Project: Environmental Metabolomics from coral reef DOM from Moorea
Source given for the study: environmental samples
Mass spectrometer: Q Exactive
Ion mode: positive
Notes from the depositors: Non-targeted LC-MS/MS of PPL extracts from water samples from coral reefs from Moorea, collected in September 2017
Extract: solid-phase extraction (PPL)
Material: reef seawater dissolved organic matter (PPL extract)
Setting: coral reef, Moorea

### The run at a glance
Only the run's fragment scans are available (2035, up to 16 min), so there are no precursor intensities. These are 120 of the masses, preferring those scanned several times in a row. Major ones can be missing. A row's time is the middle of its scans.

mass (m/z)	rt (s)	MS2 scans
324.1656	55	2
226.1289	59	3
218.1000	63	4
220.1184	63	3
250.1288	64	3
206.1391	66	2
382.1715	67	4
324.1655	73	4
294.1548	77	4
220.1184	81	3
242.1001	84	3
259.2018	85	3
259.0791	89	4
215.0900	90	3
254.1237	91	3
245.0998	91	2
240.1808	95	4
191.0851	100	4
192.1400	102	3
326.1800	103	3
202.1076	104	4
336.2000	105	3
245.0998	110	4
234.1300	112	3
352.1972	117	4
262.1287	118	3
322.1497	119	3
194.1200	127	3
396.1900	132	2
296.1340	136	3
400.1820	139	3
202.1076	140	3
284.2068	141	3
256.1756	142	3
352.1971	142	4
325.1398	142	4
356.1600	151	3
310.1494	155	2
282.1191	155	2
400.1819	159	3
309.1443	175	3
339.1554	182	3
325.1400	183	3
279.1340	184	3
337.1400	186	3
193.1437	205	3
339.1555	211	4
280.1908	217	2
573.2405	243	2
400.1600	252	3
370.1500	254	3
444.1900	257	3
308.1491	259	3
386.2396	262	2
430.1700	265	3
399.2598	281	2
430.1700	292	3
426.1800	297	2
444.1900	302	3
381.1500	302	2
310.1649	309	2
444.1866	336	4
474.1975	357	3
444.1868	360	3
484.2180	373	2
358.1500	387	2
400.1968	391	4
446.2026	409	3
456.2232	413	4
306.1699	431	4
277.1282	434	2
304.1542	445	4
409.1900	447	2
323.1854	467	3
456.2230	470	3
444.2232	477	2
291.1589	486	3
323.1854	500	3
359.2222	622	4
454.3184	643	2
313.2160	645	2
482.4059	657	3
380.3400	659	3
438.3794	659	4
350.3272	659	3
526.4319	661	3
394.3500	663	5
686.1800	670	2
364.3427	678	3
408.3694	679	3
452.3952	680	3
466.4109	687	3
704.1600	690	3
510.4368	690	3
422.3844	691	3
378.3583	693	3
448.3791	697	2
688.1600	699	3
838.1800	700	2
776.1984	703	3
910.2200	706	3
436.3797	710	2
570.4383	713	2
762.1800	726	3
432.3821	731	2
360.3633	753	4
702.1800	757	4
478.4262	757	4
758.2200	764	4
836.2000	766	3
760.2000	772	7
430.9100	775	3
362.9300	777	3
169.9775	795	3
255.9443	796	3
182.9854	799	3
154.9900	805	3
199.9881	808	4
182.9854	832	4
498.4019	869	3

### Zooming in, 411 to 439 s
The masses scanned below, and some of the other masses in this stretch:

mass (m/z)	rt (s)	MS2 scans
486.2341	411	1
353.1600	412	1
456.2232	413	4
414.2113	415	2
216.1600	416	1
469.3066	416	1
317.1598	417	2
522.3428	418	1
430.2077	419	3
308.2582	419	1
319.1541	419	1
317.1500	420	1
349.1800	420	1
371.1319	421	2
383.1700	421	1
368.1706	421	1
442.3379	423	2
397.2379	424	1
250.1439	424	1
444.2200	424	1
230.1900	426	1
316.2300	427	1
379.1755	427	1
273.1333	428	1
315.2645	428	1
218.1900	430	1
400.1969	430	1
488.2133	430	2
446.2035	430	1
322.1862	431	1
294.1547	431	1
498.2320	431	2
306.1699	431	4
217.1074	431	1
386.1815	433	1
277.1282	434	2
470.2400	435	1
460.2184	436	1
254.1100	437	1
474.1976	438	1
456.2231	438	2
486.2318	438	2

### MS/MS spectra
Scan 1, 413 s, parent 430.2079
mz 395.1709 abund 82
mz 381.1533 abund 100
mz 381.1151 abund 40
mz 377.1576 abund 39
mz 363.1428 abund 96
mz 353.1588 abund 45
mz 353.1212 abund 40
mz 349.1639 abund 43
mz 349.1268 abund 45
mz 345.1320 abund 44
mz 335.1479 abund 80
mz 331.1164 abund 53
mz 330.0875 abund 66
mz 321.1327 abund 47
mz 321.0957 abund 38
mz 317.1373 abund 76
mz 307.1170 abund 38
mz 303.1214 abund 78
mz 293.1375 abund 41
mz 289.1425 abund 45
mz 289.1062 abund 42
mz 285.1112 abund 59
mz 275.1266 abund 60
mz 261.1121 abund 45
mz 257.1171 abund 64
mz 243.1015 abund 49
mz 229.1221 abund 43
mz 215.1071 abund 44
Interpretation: Likely formula C20H28O9 ([M+NH4]+, ion C20H32NO9+).

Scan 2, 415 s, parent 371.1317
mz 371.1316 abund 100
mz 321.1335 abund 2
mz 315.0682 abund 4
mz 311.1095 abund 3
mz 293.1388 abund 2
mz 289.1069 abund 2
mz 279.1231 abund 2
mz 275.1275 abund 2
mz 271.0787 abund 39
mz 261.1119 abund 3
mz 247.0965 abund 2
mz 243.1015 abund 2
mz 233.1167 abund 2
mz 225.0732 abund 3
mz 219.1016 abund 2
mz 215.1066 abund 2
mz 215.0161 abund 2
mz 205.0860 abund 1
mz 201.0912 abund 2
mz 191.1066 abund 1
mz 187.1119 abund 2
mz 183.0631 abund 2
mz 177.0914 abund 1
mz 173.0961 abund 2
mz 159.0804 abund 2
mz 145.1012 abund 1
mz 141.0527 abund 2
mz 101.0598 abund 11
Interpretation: Likely formula C15H24O9 ([M+Na]+, ion C15H24NaO9+). Class: Carboxylic acids and derivatives.
Peaks: 371.1316 = C15H24NaO9+ precursor | 315.0682 = C11H16NaO9+ loss of C4H8 | 311.1095 = C13H20NaO7+ loss of C2H4O2 | 271.0787 = C10H16NaO7+ loss of C5H8O2 | 247.0965 = C14H15O4+ | 233.1167 = C14H17O3+ | 225.0732 = C9H14NaO5+ loss of C6H10O4 | 219.1016 = C13H15O3+ | 215.1066 = C14H15O2+ | 215.0161 = C6H8NaO7+ loss of C9H16O2 | 201.0912 = C13H13O2+ | 187.1119 = C13H15O+ | 183.0631 = C7H12NaO4+ loss of C8H12O5 | 173.0961 = C12H13O+ | 141.0527 = C5H10NaO3+ | 101.0598 = C5H9O2+

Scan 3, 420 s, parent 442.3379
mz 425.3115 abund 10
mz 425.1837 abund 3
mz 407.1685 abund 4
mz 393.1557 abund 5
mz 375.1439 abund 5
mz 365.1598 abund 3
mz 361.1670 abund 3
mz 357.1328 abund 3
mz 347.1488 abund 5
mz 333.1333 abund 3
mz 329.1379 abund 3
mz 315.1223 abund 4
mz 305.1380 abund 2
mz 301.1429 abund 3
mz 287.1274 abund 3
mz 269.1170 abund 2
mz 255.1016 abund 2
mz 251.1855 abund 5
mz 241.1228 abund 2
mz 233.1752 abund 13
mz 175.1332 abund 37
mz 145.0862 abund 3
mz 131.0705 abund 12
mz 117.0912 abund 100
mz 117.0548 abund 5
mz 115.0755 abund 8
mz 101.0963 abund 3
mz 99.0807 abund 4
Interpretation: [M+NH4]+ of C21H44O8, probably PPG (7), CC(O)COC(C)COC(C)COC(C)COC(C)COC(C)COC(C)CO. Class: Organooxygen compounds.
Structure candidates for C21H44O8 [M+NH4]+, most likely first: 0.72 PPG (7), CC(O)COC(C)COC(C)COC(C)COC(C)COC(C)COC(C)CO | 0.04 CC(O)COCC(C)OCC(C)OCC(C)OCC(C)OCC(C)OCC(C)O | 0.24 not listed
Peaks: 425.3115 = C21H45O8+ loss of NH3 | 251.1855 = C12H27O5+ loss of C9H21NO3 | 233.1752 = C12H25O4+ | 175.1332 = C9H19O3+ | 131.0705 = C6H11O3+ | 117.0912 = C6H13O2+ | 117.0548 = C5H9O3+ | 115.0755 = C6H11O2+

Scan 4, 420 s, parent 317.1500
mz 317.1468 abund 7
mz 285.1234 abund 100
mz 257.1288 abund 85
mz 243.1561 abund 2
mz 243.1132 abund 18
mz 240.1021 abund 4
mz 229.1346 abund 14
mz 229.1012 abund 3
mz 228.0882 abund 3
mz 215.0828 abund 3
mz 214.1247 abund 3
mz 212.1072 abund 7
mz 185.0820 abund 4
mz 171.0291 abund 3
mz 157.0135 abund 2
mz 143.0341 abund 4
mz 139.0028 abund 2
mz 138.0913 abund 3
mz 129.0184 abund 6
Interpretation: Likely formula C17H20N2O4 ([M+H]+, ion C17H21N2O4+).
Peaks: 317.1468 = C17H21N2O4+ precursor | 285.1234 = C16H17N2O3+ loss of CH4O | 257.1288 = C15H17N2O2+ loss of C2H4O2 | 243.1132 = C14H15N2O2+ loss of C3H6O2 | 229.1346 = C14H17N2O+ loss of C3H4O3 | 212.1072 = C14H14NO+ loss of C3H7NO3 | 143.0341 = C6H7O4+ loss of C11H14N2 | 129.0184 = C5H5O4+ loss of C12H16N2

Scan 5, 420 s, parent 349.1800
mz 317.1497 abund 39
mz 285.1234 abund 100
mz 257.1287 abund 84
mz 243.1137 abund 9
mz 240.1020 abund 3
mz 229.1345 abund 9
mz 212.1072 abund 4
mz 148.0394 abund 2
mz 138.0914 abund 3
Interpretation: Likely metal adduct ion.

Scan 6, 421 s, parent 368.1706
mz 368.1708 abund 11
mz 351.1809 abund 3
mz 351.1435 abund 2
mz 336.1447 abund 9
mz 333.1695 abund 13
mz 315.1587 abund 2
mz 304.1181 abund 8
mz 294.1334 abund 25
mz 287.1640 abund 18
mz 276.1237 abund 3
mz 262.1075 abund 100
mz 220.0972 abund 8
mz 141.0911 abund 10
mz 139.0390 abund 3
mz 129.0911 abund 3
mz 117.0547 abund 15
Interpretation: Tentative composition C18H26NO7+.
Peaks: 368.1708 = C18H26NO7+ precursor | 336.1447 = C17H22NO6+ loss of CH4O | 304.1181 = C16H18NO5+ | 294.1334 = C15H20NO5+ loss of C3H6O2 | 262.1075 = C14H16NO4+ loss of C4H10O3 | 220.0972 = C12H14NO3+ loss of C6H12O4 | 141.0911 = C8H13O2+ | 117.0547 = C5H9O3+

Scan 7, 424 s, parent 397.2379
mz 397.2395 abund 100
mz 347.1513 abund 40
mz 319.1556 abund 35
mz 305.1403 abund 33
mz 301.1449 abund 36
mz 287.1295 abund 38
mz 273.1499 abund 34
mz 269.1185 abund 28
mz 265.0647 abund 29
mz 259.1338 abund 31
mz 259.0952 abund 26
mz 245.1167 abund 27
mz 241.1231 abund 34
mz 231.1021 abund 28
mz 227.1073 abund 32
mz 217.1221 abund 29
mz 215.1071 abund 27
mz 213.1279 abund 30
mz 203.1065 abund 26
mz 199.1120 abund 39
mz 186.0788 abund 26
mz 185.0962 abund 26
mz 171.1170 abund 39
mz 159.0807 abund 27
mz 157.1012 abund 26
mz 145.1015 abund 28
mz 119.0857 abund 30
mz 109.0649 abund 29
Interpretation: Tentative composition C25H33O4+. A better scan would help confirm this.
Structure candidates, most likely first: 0.23 Melengestrol acetate, C=C1CC2C3C=C(C)C4=CC(=O)CCC4(C)C3CCC2(C)C1(OC(C)=O)C(C)=O as [M+H]+ | 0.03 CC(=CC(O)C1OC(=O)C=C1C)CCC1C(C)(O)CC2OC(=O)C3(C)CCCC1(C)C23 as [M+H-2H2O]+ | 0.74 not listed
Peaks: 397.2395 = C25H33O4+ precursor | 269.1185 = C17H17O3+ loss of C8H16O | 259.1338 = C16H19O3+ loss of C9H14O | 245.1167 = C15H17O3+ loss of C10H16O | 241.1231 = C16H17O2+ loss of C9H16O2 | 231.1021 = C14H15O3+ loss of C11H18O | 227.1073 = C15H15O2+ loss of C10H18O2 | 217.1221 = C14H17O2+ loss of C11H16O2 | 215.1071 = C14H15O2+ loss of C11H18O2 | 213.1279 = C15H17O+ loss of C10H16O3 | 203.1065 = C13H15O2+ loss of C12H18O2 | 199.1120 = C14H15O+ loss of C11H18O3 | 185.0962 = C13H13O+ | 171.1170 = C13H15+ | 159.0807 = C11H11O+ | 157.1012 = C12H13+ | 145.1015 = C11H13+ | 119.0857 = C9H11+ | 109.0649 = C7H9O+

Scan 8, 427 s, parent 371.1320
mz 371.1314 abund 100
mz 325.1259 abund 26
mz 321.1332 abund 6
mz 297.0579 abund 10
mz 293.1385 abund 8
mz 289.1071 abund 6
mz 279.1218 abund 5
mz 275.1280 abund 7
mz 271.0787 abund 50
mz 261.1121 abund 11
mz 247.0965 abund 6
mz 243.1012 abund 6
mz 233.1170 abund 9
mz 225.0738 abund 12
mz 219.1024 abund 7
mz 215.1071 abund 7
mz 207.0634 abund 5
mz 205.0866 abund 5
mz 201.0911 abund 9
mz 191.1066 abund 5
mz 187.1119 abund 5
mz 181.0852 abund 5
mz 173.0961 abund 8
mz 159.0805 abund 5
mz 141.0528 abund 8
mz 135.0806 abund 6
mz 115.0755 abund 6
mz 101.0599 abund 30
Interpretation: Likely formula C15H24O9 ([M+Na]+, ion C15H24NaO9+). A better scan would help confirm this.
Peaks: 371.1314 = C15H24NaO9+ precursor | 325.1259 = C14H22NaO7+ loss of CH2O2 | 297.0579 = C11H14NaO8+ loss of C4H10O | 271.0787 = C10H16NaO7+ loss of C5H8O2 | 247.0965 = C14H15O4+ | 233.1170 = C14H17O3+ | 225.0738 = C9H14NaO5+ loss of C6H10O4 | 219.1024 = C13H15O3+ | 215.1071 = C14H15O2+ | 207.0634 = C9H12NaO4+ loss of C6H12O5 | 205.0866 = C12H13O3+ | 201.0911 = C13H13O2+ | 191.1066 = C12H15O2+ | 187.1119 = C13H15O+ | 181.0852 = C10H13O3+ loss of C5H11NaO6 | 173.0961 = C12H13O+ | 159.0805 = C11H11O+ | 141.0528 = C5H10NaO3+ | 135.0806 = C9H11O+ | 115.0755 = C6H11O2+ | 101.0599 = C5H9O2+

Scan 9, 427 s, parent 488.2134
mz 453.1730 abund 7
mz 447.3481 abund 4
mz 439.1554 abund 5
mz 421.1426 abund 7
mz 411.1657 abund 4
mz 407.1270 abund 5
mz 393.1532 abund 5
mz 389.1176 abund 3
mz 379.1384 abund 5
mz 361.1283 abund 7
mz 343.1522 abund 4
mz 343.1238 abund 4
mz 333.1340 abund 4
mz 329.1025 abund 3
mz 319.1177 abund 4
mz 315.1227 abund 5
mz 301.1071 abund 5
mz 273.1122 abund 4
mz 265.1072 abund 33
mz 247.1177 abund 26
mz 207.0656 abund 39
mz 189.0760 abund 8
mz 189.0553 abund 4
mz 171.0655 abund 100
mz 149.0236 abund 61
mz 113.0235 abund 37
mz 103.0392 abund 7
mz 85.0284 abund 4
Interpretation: Likely formula C22H30O11 ([M+NH4]+, ion C22H34NO11+). Class: Carboxylic acids and derivatives.
Peaks: 379.1384 = C19H23O8+ | 361.1283 = C19H21O7+ | 265.1072 = C14H17O5+ | 247.1177 = C11H19O6+ | 207.0656 = C11H11O4+ | 189.0760 = C8H13O5+ | 171.0655 = C8H11O4+ | 149.0236 = C8H5O3+ | 113.0235 = C5H5O3+ | 103.0392 = C4H7O3+

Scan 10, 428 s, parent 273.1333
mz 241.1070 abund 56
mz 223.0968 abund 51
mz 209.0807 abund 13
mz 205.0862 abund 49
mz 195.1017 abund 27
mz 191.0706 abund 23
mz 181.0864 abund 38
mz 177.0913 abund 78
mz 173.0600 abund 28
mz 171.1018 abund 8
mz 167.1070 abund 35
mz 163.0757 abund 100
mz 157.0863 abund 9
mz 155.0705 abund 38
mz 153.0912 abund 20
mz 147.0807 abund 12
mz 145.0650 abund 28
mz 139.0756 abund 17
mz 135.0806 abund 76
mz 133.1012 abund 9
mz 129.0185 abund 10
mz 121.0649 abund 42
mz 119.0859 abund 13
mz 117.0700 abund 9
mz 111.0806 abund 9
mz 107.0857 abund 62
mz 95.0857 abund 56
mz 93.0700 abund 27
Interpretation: Likely formula C13H20O6 ([M+H]+, ion C13H21O6+).
Peaks: 241.1070 = C12H17O5+ loss of CH4O | 223.0968 = C12H15O4+ | 209.0807 = C11H13O4+ | 205.0862 = C12H13O3+ | 195.1017 = C11H15O3+ loss of C2H6O3 | 191.0706 = C11H11O3+ | 181.0864 = C10H13O3+ loss of C3H8O3 | 177.0913 = C11H13O2+ | 173.0600 = C11H9O2+ | 171.1018 = C9H15O3+ loss of C4H6O3 | 167.1070 = C10H15O2+ loss of C3H6O4 | 163.0757 = C10H11O2+ | 157.0863 = C8H13O3+ loss of C5H8O3 | 155.0705 = C8H11O3+ loss of C5H10O3 | 153.0912 = C9H13O2+ loss of C4H8O4 | 147.0807 = C10H11O+ | 145.0650 = C10H9O+ | 139.0756 = C8H11O2+ loss of C5H10O4 | 135.0806 = C9H11O+ loss of C4H10O5 | 133.1012 = C10H13+ loss of C3H8O6 | 129.0185 = C5H5O4+ loss of C8H16O2 | 121.0649 = C8H9O+ loss of C5H12O5 | 119.0859 = C9H11+ loss of C4H10O6 | 117.0700 = C9H9+ | 111.0806 = C7H11O+ loss of C6H10O5 | 107.0857 = C8H11+ loss of C5H10O6 | 95.0857 = C7H11+ loss of C6H10O6 | 93.0700 = C7H9+ loss of C6H12O6

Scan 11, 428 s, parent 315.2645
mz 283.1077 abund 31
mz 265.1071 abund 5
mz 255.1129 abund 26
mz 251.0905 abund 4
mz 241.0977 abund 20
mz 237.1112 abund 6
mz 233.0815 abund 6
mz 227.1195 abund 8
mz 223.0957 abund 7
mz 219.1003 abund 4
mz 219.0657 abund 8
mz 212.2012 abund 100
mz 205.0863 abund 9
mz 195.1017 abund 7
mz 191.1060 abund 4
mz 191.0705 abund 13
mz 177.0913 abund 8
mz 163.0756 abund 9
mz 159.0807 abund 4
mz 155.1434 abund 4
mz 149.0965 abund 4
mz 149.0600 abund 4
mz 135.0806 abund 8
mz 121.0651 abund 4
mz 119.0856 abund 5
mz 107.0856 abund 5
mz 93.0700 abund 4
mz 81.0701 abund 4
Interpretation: The ion is C17H35N2O3+.
Peaks: 212.2012 = C13H26NO+ loss of C4H9NO2 | 163.0756 = C10H11O2+ | 135.0806 = C9H11O+ | 121.0651 = C8H9O+ | 119.0856 = C9H11+ | 107.0856 = C8H11+ | 93.0700 = C7H9+ | 81.0701 = C6H9+

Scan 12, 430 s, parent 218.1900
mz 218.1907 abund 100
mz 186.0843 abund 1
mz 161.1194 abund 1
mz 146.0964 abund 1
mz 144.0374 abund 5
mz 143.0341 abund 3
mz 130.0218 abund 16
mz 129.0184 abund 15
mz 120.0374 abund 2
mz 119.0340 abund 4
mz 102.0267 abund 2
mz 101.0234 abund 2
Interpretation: No annotation.

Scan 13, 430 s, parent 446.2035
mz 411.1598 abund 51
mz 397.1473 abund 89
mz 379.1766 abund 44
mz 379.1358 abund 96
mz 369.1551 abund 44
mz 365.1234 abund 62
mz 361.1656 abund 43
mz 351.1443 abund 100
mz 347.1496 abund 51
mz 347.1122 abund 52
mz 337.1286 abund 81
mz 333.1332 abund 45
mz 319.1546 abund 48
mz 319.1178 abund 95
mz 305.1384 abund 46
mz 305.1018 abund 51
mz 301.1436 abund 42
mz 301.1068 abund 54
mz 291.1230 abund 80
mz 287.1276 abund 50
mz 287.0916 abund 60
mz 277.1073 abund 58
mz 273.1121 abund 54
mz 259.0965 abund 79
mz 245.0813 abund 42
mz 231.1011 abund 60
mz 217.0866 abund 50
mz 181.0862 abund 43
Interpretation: Likely metal adduct ion.

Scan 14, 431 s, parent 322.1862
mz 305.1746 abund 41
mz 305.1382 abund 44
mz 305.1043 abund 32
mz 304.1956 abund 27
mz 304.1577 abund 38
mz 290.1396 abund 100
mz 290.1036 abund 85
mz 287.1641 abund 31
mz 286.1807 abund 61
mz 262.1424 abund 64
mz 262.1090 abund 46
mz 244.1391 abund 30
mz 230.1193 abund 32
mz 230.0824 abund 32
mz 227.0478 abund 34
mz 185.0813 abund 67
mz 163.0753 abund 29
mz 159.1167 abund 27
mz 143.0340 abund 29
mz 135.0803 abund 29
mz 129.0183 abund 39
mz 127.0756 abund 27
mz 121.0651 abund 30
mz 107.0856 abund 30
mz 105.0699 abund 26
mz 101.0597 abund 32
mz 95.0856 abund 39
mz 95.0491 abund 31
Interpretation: The ion is C14H28NO7+. A better scan would help confirm this.

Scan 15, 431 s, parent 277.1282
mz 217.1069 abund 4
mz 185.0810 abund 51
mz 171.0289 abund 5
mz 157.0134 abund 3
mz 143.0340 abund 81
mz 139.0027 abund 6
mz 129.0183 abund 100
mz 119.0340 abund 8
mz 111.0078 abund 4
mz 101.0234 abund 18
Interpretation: [M+H]+ of C12H20O7; best candidate, uncertain: CCCCOC(=O)CC(O)(CC(=O)OC)C(=O)OC.
Structure candidates for C12H20O7 [M+H]+, most likely first: 0.50 CCCCOC(=O)CC(O)(CC(=O)OC)C(=O)OC | 0.50 not listed
Peaks: 185.0810 = C9H13O4+ loss of C3H8O3 | 143.0340 = C6H7O4+ loss of C6H14O3 | 129.0183 = C5H5O4+ loss of C7H16O3 | 119.0340 = C4H7O4+ loss of C8H14O3 | 101.0234 = C4H5O3+ loss of C8H16O4

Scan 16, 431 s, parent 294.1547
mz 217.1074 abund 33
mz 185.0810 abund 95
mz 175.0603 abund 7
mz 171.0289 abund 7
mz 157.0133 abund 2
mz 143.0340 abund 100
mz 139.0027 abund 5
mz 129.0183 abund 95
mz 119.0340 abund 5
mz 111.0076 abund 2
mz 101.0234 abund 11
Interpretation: Appears at about the same time as scan 15, and the two masses fit one molecule, C12H20O7, as [M+H]+ there and [M+NH4]+ here. [M+NH4]+ of C12H20O7; best candidate, uncertain: CCCCOC(=O)CC(O)(CC(=O)OC)C(=O)OC. Class: Carboxylic acids and derivatives.
Structure candidates for C12H20O7 [M+NH4]+, most likely first: 0.64 CCCCOC(=O)CC(O)(CC(=O)OC)C(=O)OC | 0.36 not listed
Peaks: 217.1074 = C10H17O5+ loss of C2H7NO2 | 185.0810 = C9H13O4+ | 175.0603 = C7H11O5+ loss of C5H13NO2 | 143.0340 = C6H7O4+ | 129.0183 = C5H5O4+ | 119.0340 = C4H7O4+ loss of C8H17NO3 | 101.0234 = C4H5O3+ loss of C8H19NO4

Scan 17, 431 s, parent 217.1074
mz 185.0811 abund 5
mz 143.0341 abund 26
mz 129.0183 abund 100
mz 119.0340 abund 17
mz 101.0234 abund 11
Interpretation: Tentative composition C10H17O5+. Class: Keto acids and derivatives.
Peaks: 185.0811 = C9H13O4+ loss of CH4O | 143.0341 = C6H7O4+ loss of C4H10O | 129.0183 = C5H5O4+ loss of C5H12O | 119.0340 = C4H7O4+ loss of C6H10O | 101.0234 = C4H5O3+ loss of C6H12O2

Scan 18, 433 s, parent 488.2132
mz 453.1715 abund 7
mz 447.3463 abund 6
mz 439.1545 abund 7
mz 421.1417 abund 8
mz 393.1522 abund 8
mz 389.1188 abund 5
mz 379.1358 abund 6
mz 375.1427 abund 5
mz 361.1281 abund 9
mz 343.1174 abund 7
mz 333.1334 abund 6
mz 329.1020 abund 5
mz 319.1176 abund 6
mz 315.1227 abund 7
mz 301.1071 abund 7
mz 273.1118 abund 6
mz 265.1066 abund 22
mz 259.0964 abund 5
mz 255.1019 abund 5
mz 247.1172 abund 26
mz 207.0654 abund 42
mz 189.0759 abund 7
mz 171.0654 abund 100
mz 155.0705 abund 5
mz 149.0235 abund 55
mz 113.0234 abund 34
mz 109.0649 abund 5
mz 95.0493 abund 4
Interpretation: Likely formula C22H30O11 ([M+NH4]+, ion C22H34NO11+).
Peaks: 361.1281 = C19H21O7+ | 343.1174 = C19H19O6+ | 265.1066 = C14H17O5+ | 259.0964 = C15H15O4+ | 255.1019 = C16H15O3+ | 247.1172 = C11H19O6+ | 207.0654 = C11H11O4+ | 189.0759 = C8H13O5+ | 171.0654 = C8H11O4+ | 155.0705 = C8H11O3+ | 149.0235 = C8H5O3+ | 113.0234 = C5H5O3+ | 109.0649 = C7H9O+ | 95.0493 = C6H7O+

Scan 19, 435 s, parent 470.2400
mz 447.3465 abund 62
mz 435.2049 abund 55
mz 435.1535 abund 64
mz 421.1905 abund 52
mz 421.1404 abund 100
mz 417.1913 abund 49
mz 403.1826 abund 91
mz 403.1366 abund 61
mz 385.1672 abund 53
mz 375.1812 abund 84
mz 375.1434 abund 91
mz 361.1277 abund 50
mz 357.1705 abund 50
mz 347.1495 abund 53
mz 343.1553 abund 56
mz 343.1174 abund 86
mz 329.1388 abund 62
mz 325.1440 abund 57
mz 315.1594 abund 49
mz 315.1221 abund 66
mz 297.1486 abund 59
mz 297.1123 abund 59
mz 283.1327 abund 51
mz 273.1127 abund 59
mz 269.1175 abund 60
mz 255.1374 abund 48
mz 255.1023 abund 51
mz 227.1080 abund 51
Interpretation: The ion is C23H36NO9+.

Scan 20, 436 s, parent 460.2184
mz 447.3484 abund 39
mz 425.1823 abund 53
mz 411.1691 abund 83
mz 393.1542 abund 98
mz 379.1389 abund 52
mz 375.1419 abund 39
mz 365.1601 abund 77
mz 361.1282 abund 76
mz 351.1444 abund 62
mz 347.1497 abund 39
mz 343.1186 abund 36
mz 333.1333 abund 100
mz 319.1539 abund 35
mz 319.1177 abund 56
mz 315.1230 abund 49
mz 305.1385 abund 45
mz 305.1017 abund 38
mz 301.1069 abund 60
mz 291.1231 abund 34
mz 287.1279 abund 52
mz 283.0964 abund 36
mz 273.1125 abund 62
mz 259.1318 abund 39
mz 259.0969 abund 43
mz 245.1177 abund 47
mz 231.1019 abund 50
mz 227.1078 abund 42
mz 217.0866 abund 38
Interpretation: Likely formula C21H30O10 ([M+NH4]+, ion C21H34NO10+).
Peaks: 425.1823 = C21H29O9+ loss of H2O + NH3 | 393.1542 = C20H25O8+ | 379.1389 = C19H23O8+ | 365.1601 = C19H25O7+ | 361.1282 = C19H21O7+ | 351.1444 = C18H23O7+ | 347.1497 = C19H23O6+ | 343.1186 = C19H19O6+ | 333.1333 = C18H21O6+ | 319.1539 = C18H23O5+ | 315.1230 = C18H19O5+ | 245.1177 = C15H17O3+ | 231.1019 = C14H15O3+ | 227.1078 = C15H15O2+ | 217.0866 = C13H13O3+

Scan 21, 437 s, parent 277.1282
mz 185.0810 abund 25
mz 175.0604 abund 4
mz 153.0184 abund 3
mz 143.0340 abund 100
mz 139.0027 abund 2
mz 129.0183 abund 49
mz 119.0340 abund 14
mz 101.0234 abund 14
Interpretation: [M+H]+ of C12H20O7; best candidate, uncertain: CCCCOC(=O)CC(O)(CC(=O)OC)C(=O)OC.
Structure candidates for C12H20O7 [M+H]+, most likely first: 0.50 CCCCOC(=O)CC(O)(CC(=O)OC)C(=O)OC | 0.50 not listed
Peaks: 185.0810 = C9H13O4+ loss of C3H8O3 | 175.0604 = C7H11O5+ loss of C5H10O2 | 143.0340 = C6H7O4+ loss of C6H14O3 | 129.0183 = C5H5O4+ loss of C7H16O3 | 119.0340 = C4H7O4+ loss of C8H14O3 | 101.0234 = C4H5O3+ loss of C8H16O4

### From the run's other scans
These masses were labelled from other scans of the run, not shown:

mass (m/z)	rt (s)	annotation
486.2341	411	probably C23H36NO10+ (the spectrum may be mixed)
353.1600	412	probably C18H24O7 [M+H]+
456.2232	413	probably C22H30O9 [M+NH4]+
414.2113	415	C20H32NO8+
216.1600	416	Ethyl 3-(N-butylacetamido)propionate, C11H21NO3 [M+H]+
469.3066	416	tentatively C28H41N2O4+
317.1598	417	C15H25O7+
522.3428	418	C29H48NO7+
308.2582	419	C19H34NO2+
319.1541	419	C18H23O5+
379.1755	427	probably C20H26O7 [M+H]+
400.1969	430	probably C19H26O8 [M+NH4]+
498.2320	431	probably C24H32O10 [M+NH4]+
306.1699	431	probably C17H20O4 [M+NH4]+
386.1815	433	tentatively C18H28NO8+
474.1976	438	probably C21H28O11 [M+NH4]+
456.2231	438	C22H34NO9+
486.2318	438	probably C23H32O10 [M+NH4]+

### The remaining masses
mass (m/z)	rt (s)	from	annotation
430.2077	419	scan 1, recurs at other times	probably C20H28O9 [M+NH4]+ (perhaps background, or a peak's tail)
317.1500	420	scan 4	probably C17H20N2O4 [M+H]+
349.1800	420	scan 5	probably a metal adduct ion
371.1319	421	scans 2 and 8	probably C15H24O9 [M+Na]+
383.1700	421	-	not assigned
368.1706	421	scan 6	tentatively C18H26NO7+
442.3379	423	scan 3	likely PPG (7), C21H44O8 [M+NH4]+, usually a lab contaminant
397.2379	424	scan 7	tentatively C25H33O4+
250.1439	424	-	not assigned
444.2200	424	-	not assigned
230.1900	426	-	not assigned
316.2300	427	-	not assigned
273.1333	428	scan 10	probably C13H20O6 [M+H]+
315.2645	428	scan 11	C17H35N2O3+
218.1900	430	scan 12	not assigned
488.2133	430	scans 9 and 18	probably C22H30O11 [M+NH4]+
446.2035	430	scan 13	probably a metal adduct ion
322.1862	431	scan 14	probably C14H28NO7+
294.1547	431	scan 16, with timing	probably [M+NH4]+ of the molecule that gives 277.1282 (tentatively CCCCOC(=O)CC(O)(CC(=O)OC)C(=O)OC), usually a lab contaminant
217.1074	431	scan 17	tentatively C10H17O5+
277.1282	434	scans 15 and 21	tentatively CCCCOC(=O)CC(O)(CC(=O)OC)C(=O)OC, C12H20O7 [M+H]+, usually a lab contaminant
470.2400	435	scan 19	probably C23H36NO9+
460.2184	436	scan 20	probably C21H30O10 [M+NH4]+
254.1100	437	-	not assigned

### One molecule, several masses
- At 434 s, 2 masses probably come from one molecule, tentatively CCCCOC(=O)CC(O)(CC(=O)OC)C(=O)OC (C12H20O7), usually a lab contaminant: 277.1282 [M+H]+ and 294.1547 [M+NH4]+.